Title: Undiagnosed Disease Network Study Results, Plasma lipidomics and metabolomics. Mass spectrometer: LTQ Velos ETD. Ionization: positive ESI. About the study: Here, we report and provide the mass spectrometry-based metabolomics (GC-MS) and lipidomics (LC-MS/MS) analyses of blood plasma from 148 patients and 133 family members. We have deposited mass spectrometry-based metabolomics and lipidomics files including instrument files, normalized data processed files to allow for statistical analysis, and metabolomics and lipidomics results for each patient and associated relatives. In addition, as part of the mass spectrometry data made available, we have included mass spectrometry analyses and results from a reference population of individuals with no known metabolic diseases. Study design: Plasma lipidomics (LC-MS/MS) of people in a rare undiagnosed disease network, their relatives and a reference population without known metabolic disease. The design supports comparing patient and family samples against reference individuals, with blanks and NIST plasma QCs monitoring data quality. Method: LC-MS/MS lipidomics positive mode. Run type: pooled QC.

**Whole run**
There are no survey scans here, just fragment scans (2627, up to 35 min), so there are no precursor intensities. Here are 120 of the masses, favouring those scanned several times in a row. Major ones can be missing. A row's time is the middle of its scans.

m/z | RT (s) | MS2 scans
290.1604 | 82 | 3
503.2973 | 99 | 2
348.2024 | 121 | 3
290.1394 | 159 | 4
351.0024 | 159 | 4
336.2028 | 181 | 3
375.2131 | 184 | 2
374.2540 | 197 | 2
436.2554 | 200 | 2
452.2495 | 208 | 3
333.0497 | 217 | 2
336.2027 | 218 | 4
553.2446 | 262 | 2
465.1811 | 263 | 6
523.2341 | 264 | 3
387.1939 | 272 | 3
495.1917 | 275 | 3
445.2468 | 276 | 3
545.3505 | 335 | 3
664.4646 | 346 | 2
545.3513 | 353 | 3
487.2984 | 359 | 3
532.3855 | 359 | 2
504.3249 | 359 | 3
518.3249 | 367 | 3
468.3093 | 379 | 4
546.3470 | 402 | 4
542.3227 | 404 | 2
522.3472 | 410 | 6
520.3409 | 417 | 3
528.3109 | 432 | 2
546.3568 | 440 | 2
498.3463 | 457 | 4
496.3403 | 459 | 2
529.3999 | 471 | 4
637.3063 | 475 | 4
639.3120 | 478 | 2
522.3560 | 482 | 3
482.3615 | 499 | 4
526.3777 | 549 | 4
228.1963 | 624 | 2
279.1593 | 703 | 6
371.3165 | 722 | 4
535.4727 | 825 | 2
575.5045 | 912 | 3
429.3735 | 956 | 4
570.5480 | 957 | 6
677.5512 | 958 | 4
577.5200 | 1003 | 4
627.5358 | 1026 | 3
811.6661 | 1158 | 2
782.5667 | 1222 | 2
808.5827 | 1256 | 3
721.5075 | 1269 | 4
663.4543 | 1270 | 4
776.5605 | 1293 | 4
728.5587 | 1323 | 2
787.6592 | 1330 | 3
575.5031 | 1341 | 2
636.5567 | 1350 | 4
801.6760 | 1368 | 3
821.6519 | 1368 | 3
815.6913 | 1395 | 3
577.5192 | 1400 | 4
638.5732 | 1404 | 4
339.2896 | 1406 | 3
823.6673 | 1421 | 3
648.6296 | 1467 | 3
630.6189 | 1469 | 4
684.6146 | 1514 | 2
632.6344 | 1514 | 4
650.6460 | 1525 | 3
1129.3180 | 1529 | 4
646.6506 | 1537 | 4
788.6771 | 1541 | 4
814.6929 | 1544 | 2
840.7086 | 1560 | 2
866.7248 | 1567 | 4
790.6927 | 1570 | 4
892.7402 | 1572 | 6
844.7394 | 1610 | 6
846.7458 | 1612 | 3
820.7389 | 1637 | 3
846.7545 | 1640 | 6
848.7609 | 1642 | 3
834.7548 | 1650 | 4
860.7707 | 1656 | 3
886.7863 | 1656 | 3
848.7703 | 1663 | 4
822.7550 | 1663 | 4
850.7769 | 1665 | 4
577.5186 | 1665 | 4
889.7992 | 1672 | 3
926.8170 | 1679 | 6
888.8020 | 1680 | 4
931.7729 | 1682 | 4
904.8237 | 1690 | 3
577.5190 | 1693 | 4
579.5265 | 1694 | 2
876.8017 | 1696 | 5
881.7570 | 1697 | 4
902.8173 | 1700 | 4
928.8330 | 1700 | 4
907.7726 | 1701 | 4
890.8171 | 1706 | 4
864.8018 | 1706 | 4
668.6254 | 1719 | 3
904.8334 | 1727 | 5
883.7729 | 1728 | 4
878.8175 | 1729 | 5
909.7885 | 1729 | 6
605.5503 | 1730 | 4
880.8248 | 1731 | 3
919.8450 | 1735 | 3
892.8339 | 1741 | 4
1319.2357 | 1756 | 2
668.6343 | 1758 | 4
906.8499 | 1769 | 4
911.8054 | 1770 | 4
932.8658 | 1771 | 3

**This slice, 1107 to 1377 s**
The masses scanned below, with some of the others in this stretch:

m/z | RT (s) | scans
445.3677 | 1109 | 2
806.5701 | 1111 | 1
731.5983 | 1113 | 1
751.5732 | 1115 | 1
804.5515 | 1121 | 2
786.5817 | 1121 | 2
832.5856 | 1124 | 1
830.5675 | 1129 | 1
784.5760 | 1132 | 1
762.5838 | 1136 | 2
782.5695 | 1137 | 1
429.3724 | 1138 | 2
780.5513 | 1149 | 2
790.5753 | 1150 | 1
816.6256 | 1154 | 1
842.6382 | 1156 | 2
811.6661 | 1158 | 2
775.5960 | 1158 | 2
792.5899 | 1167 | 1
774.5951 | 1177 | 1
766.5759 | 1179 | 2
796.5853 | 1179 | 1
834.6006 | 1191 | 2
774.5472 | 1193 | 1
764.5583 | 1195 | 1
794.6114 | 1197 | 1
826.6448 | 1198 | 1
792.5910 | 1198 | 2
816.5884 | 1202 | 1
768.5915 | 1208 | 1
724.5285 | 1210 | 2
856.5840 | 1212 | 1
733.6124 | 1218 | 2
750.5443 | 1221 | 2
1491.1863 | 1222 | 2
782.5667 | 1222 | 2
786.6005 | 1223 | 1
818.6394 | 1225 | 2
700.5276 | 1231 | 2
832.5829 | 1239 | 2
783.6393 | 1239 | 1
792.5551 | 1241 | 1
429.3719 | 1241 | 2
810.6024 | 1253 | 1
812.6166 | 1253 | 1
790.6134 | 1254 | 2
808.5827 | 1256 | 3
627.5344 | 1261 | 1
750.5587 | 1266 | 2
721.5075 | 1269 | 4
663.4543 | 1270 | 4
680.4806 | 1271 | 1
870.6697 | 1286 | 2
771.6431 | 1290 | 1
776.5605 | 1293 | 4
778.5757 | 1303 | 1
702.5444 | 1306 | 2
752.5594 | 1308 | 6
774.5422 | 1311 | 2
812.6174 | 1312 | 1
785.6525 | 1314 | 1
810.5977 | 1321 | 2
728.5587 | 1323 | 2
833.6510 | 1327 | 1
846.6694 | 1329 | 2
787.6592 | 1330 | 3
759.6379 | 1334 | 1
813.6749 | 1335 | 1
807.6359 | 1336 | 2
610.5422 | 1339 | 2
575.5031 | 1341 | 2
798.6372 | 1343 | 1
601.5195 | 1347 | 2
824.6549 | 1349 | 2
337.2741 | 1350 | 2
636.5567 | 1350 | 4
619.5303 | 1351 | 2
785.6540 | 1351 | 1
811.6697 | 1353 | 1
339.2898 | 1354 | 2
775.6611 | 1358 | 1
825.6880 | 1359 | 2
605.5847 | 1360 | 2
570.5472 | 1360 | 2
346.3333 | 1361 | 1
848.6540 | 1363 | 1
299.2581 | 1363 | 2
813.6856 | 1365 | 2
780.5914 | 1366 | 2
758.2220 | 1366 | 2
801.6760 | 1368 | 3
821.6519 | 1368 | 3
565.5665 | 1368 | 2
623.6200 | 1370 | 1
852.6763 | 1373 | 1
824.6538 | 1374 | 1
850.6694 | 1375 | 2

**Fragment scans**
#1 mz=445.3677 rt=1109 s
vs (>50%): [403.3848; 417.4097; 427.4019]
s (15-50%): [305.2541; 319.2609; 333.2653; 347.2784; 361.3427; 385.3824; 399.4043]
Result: The ion is C29H49O3+. This scan alone may not settle the call. Some main peaks are unassigned, so the spectrum may be mixed.

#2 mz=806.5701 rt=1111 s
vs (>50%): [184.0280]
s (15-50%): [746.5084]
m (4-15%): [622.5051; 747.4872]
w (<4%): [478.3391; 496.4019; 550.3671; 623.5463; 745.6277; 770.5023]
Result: Ion formula probably C46H81NO8P+. Estimated probability 0.82. Likely class: Glycerophospholipids. This scan alone may not settle the call.
Fragment ions:
- 184.0280 = C8H9O3P+•

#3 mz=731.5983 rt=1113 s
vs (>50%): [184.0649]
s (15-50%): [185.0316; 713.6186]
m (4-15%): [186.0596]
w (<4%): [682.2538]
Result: Tentatively the lipid SM 36:2;O2 (C41H81N2O6P, [M+H]+). What was isolated is the M+2 isotope of that ion. Estimated probability 0.56.

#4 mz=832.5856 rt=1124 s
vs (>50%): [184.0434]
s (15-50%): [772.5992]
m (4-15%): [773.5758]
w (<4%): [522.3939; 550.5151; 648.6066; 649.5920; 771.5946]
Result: Likely formula C48H82NO8P ([M+H]+, ion C48H83NO8P+). This scan alone may not settle the call. Estimated probability 0.72.
Fragment ions:
- 773.5758 = C46H80NO6P+•

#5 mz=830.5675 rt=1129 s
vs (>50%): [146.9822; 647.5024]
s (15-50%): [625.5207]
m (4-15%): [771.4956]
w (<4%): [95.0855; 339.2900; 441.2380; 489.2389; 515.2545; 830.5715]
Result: Likely formula C46H82NO8P ([M+Na]+, ion C46H82NNaO8P+). Estimated probability 0.78. Likely class: Glycerophospholipids.
Fragment ions:
- 146.9822 = C2H5NaO4P+
- 625.5207 = C41H69O4+
- 771.4956 = C43H73NaO8P+ (C3H9N lost)
- 830.5715 = C46H82NNaO8P+ (precursor)

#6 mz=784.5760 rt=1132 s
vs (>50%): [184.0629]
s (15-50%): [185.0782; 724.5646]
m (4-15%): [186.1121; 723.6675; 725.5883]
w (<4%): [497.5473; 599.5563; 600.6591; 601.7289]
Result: Ion formula probably C44H81NO8P+. What was isolated is the M+2 isotope of that ion.

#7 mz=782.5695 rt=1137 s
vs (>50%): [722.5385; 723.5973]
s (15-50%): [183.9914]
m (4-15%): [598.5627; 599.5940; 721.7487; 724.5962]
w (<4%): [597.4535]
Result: Ion formula probably C44H81NO8P+.

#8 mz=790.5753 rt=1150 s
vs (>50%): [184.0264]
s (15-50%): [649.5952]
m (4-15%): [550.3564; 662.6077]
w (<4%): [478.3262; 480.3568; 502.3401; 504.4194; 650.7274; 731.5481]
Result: Ion formula probably C46H81NO7P+. This scan alone may not settle the call. Some main peaks are unassigned, so the spectrum may be mixed.

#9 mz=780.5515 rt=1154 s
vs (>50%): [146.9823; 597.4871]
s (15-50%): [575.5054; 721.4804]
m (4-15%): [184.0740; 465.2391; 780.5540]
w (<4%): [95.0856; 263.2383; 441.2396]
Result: Likely formula C42H80NO8P ([M+Na]+, ion C42H80NNaO8P+). Estimated probability 0.83. Likely class: Glycerophospholipids.
Fragment ions:
- 146.9823 = C2H5NaO4P+
- 465.2391 = C23H39NaO6P+
- 575.5054 = C37H67O4+
- 721.4804 = C39H71NaO8P+ (C3H9N lost)
- 780.5540 = C42H80NNaO8P+ (precursor)

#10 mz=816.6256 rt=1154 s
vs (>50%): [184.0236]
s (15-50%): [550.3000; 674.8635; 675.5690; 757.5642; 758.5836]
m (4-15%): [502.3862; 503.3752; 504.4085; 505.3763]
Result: Ion formula probably C44H87N3O8P+. Another ion of the same compound would help confirm this. Estimated probability 0.69.
Fragment ions:
- 184.0236 = C7H6NO5+
- 757.5642 = C42H80NO8P+•
- 758.5836 = C41H81N3O7P+ (C3H6O lost)

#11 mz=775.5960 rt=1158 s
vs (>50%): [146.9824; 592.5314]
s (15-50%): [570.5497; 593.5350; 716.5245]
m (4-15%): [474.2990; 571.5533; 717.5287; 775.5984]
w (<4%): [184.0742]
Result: Ion formula probably C42H84N2O8P+. Estimated probability 0.80. Likely class: Glycerophospholipids. This scan alone may not settle the call.
Fragment ions:
- 474.2990 = C24H45NO6P+
- 592.5314 = C37H70NO4+
- 716.5245 = C39H75NO8P+ (C3H9N lost)
- 775.5984 = C42H84N2O8P+ (precursor)

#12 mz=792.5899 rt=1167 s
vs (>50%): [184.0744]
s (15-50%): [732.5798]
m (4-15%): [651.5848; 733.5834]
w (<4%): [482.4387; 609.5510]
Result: Level 3: PC O-38:6 | C46H82NO7P | [M+H]+.
Fragment ions:
- 184.0744 = C5H15NO4P+
- 651.5848 = C41H80O3P+

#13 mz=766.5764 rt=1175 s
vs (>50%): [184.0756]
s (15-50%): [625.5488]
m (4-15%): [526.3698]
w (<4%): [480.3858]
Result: The ion is C44H81NO7P+. Estimated probability 0.93. Likely class: Glycerophospholipids.
Fragment ions:
- 184.0756 = C12H10NO+

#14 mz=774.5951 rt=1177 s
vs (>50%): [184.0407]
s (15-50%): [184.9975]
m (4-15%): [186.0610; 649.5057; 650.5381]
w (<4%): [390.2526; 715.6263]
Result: Ion formula probably C43H83NO8P+. What was isolated is the M+2 isotope of that ion.

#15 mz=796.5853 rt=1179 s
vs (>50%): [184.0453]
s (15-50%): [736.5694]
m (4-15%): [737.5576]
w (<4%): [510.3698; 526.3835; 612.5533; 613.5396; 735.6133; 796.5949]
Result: Ion formula probably C45H83NO8P+. This scan alone may not settle the call.

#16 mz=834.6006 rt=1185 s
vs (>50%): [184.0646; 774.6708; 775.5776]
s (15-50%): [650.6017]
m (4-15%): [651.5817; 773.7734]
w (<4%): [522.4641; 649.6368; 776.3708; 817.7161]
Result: Ion formula probably C48H85NO8P+. This scan alone may not settle the call. Some main peaks are unassigned, so the spectrum may be mixed.

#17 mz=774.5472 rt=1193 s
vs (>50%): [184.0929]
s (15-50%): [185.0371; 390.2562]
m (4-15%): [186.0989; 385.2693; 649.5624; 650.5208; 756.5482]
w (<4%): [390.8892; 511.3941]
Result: Ion formula probably C45H77NO7P+. This scan alone may not settle the call.

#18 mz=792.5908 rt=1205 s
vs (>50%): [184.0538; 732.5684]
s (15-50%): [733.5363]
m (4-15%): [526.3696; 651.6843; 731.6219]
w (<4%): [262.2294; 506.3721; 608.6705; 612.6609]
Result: Ion formula probably C46H83NO7P+. This scan alone may not settle the call.

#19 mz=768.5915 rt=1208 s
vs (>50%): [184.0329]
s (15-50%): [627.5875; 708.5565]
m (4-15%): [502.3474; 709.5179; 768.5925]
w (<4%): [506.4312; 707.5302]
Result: Ion formula probably C44H83NO7P+.

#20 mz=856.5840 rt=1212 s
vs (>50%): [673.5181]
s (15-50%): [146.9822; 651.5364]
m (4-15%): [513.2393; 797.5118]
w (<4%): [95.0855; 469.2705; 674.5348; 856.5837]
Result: Tentatively the lipid PC 40:6 (C48H84NO8P, [M+Na]+). Estimated probability 0.61.
Fragment ions:
- 146.9822 = C2H5NaO4P+
- 513.2393 = C27H39NaO6P+
- 651.5364 = C43H71O4+
- 797.5118 = C45H75NaO8P+ (C3H9N lost)
- 856.5837 = C48H84NNaO8P+ (precursor)

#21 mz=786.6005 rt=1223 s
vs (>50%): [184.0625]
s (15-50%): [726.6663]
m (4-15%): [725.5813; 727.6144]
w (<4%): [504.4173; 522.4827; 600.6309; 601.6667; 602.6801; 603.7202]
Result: Ion formula probably C44H85NO8P+. Some main peaks are unassigned, so the spectrum may be mixed.

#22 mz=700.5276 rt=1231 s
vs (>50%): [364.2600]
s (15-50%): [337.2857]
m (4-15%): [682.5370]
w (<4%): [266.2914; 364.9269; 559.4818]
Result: Ion formula probably C39H75NO7P+. Estimated probability 0.74. Likely class: Glycerophospholipids.
Fragment ions:
- 364.2600 = C22H36O4+•

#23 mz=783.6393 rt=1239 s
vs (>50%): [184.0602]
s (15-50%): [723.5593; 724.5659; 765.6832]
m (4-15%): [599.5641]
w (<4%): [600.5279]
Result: Ion formula probably C45H88N2O6P+. This scan alone may not settle the call.

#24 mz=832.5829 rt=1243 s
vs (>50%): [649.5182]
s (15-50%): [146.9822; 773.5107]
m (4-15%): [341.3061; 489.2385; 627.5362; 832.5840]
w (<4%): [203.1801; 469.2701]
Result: Tentatively the lipid PC 38:4 (C46H84NO8P, [M+Na]+). Estimated probability 0.50.
Fragment ions:
- 146.9822 = C2H5NaO4P+
- 341.3061 = C21H41O3+
- 489.2385 = C25H39NaO6P+
- 773.5107 = C43H75NaO8P+ (C3H9N lost)
- 832.5840 = C46H84NNaO8P+ (precursor)

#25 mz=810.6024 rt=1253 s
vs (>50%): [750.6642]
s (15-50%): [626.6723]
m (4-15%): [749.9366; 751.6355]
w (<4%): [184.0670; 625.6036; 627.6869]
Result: The ion is C46H85NO8P+. This scan alone may not settle the call. Some main peaks are unassigned, so the spectrum may be mixed.

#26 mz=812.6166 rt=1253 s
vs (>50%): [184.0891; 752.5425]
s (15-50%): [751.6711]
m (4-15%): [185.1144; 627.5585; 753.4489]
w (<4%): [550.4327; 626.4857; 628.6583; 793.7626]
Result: Tentatively the lipid PC 38:3 (C46H86NO8P, [M+H]+). Estimated probability 0.59.

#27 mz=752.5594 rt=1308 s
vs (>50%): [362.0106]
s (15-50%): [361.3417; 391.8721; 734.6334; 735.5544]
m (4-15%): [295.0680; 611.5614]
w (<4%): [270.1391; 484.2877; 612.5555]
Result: Ion formula probably C43H79NO7P+.

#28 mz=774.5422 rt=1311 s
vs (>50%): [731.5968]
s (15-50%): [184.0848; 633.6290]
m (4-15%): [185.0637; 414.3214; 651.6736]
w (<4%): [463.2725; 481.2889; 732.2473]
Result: Ion formula probably C43H78NNaO7P+. This scan alone may not settle the call. Some main peaks are unassigned, so the spectrum may be mixed.

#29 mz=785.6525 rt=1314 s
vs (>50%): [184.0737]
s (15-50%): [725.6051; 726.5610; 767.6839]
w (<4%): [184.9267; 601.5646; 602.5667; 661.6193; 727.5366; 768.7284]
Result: [M+H]+ of SM 40:2;O2, C45H89N2O6P (rule-based lipid annotation). Sum composition; the individual chains are not resolved.
Fragment ions:
- 184.0737 = C5H15NO4P+

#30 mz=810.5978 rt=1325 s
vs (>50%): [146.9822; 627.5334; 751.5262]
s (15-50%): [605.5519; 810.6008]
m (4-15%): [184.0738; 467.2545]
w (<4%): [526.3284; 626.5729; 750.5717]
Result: Ion formula probably C44H86NNaO8P+. This scan alone may not settle the call. Estimated probability 0.86.
Fragment ions:
- 146.9822 = C2H5NaO4P+
- 467.2545 = C23H41NaO6P+
- 605.5519 = C39H73O4+
- 751.5262 = C41H77NaO8P+ (C3H9N lost)
- 810.6008 = C44H86NNaO8P+ (precursor)

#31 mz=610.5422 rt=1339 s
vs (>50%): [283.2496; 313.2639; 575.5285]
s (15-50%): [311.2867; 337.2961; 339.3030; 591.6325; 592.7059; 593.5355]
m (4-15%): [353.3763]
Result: Ion formula probably C37H72NO5+.

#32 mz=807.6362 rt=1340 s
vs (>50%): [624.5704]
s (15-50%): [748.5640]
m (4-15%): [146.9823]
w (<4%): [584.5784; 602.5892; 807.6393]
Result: Tentatively the lipid SM 40:2;O2 (C45H89N2O6P, [M+Na]+). Estimated probability 0.51.
Fragment ions:
- 146.9823 = C2H5NaO4P+
- 748.5640 = C42H80NNaO6P+ (C3H9N lost)
- 807.6393 = C45H89N2NaO6P+ (precursor)

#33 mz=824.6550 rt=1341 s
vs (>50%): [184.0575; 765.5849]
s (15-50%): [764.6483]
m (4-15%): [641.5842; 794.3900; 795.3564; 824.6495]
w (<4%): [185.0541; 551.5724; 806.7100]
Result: Ion formula probably C48H91NO7P+. This scan alone may not settle the call.

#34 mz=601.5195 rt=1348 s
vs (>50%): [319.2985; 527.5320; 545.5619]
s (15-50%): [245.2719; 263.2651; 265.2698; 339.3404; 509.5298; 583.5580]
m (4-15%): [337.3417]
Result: Ion formula probably C39H69O4+. Some main peaks are unassigned, so the spectrum may be mixed.

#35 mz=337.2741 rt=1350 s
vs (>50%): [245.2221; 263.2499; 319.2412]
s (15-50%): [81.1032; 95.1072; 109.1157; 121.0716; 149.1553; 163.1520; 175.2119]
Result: Ion formula probably C21H37O3+. Some main peaks are unassigned, so the spectrum may be mixed.

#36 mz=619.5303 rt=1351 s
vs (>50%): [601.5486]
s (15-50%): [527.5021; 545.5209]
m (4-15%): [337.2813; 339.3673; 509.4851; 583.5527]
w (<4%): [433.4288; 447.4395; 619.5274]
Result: The ion is C39H71O5+. Another ion of the same compound would help confirm this. Some main peaks are unassigned, so the spectrum may be mixed.

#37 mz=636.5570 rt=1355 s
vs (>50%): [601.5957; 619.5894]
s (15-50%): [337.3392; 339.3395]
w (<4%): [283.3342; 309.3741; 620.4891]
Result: Reads as inorganic or metal-containing ion. Estimated probability 0.80.

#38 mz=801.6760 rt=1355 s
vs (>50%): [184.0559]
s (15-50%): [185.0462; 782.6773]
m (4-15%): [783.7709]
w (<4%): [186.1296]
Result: Ion formula probably C46H92N2O6P+. What was isolated is the M+2 isotope of that ion.

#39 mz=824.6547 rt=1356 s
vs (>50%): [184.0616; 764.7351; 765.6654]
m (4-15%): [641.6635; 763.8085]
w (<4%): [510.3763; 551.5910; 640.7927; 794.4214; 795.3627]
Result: Ion formula probably C48H91NO7P+. This scan alone may not settle the call.

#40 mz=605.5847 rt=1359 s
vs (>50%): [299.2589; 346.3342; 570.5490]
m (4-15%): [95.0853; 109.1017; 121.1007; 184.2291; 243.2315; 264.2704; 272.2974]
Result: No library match. No confident formula. Mass differences fit H2O + NH3 to 570.5490. Small ions: 109.1017 C8H13+, 95.0853 C7H11+.

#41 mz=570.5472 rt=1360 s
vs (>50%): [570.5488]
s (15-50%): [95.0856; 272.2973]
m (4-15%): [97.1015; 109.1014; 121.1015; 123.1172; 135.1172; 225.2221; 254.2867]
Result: Ion formula probably C35H72NO4+. This scan alone may not settle the call. Estimated probability 0.78.
Fragment ions:
- 95.0856 = C7H11+
- 97.1015 = C7H13+
- 109.1014 = C8H13+
- 121.1015 = C9H13+
- 123.1172 = C9H15+
- 135.1172 = C10H15+
- 225.2221 = C15H29O+
- 570.5488 = C35H72NO4+ (precursor)

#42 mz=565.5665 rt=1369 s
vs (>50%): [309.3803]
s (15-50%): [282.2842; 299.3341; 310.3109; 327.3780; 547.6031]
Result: The ion is C36H73N2O2+. This scan alone may not settle the call. Some main peaks are unassigned, so the spectrum may be mixed.

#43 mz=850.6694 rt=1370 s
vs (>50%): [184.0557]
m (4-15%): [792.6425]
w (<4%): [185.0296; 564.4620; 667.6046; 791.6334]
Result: Ion formula probably C50H93NO7P+. This scan alone may not settle the call. Some main peaks are unassigned, so the spectrum may be mixed.

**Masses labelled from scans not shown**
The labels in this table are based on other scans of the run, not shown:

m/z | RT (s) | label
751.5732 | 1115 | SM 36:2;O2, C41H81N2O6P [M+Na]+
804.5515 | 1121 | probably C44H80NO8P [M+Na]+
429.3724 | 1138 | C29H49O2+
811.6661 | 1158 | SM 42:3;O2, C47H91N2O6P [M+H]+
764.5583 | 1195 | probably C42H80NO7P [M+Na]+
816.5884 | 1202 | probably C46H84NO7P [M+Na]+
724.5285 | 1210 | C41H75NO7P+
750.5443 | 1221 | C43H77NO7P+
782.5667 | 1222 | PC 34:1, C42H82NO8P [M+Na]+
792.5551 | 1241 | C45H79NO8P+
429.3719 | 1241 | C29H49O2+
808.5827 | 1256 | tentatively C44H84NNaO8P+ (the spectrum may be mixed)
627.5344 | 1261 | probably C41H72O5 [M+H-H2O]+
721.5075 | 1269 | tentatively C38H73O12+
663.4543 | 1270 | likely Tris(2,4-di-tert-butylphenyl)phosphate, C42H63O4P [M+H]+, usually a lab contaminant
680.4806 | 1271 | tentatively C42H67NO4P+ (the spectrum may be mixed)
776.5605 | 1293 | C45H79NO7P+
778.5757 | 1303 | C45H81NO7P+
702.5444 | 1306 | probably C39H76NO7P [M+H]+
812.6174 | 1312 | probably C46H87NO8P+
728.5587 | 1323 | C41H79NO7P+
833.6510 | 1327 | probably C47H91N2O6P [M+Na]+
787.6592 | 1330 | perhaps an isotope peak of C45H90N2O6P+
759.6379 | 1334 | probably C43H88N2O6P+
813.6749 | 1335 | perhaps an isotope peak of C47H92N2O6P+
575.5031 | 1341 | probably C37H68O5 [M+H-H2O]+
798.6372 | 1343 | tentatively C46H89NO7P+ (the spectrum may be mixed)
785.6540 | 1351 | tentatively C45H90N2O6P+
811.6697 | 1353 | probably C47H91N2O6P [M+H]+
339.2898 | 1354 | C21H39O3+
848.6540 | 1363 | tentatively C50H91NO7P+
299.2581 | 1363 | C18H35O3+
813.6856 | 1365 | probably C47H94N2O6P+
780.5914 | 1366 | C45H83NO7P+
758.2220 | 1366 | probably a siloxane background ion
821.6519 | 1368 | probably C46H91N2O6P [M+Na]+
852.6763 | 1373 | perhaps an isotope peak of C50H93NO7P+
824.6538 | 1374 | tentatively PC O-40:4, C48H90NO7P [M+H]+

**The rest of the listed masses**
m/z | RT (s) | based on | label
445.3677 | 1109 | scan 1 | probably C29H49O3+ (the spectrum may be mixed)
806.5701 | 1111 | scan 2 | tentatively C46H81NO8P+
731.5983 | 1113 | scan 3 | perhaps an isotope peak of C41H82N2O6P+
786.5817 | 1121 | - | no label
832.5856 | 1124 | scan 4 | probably C48H82NO8P [M+H]+
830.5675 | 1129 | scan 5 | probably C46H82NO8P [M+Na]+
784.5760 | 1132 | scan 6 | perhaps an isotope peak of C44H81NO8P+
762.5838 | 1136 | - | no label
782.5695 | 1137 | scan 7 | tentatively C44H81NO8P+
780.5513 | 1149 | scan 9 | probably C42H80NO8P [M+Na]+
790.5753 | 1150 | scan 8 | tentatively C46H81NO7P+ (the spectrum may be mixed)
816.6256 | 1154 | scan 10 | tentatively C44H87N3O8P+
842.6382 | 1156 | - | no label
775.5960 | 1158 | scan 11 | tentatively C42H84N2O8P+
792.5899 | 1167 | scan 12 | PC O-38:6, C46H82NO7P [M+H]+
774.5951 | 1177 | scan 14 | perhaps an isotope peak of C43H83NO8P+
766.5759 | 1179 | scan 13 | C44H81NO7P+
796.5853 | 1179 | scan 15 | tentatively C45H83NO8P+
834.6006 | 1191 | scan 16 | tentatively C48H85NO8P+ (the spectrum may be mixed)
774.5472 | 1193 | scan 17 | tentatively C45H77NO7P+
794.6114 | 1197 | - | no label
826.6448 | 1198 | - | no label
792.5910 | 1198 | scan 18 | tentatively C46H83NO7P+
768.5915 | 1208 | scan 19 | tentatively C44H83NO7P+
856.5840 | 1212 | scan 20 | tentatively PC 40:6, C48H84NO8P [M+Na]+
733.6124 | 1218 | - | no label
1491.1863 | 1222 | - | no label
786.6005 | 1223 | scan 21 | tentatively C44H85NO8P+ (the spectrum may be mixed)
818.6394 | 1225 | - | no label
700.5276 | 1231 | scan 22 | tentatively C39H75NO7P+
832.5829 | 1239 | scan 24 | tentatively PC 38:4, C46H84NO8P [M+Na]+
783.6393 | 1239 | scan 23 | tentatively C45H88N2O6P+
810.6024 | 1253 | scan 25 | probably C46H85NO8P+ (the spectrum may be mixed)
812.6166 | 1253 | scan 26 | tentatively PC 38:3, C46H86NO8P [M+H]+
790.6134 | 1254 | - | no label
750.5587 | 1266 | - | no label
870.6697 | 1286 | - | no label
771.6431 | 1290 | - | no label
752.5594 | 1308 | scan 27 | tentatively C43H79NO7P+
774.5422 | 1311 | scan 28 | tentatively C43H78NNaO7P+ (the spectrum may be mixed)
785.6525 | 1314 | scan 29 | SM 40:2;O2, C45H89N2O6P [M+H]+
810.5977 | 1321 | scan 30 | tentatively C44H86NNaO8P+
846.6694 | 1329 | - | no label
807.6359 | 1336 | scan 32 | tentatively SM 40:2;O2, C45H89N2O6P [M+Na]+
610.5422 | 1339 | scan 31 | tentatively C37H72NO5+
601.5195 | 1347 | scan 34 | tentatively C39H69O4+ (the spectrum may be mixed)
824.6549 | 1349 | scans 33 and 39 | tentatively C48H91NO7P+
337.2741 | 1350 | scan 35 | tentatively C21H37O3+ (the spectrum may be mixed)
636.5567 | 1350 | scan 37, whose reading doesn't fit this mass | no label
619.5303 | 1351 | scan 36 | probably C39H71O5+ (the spectrum may be mixed)
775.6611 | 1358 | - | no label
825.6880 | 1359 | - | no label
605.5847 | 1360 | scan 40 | no label
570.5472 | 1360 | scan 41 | tentatively C35H72NO4+
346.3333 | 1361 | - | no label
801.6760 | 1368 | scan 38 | perhaps an isotope peak of C46H92N2O6P+
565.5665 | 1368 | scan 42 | probably C36H73N2O2+ (the spectrum may be mixed)
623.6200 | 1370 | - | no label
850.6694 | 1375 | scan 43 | tentatively C50H93NO7P+ (the spectrum may be mixed)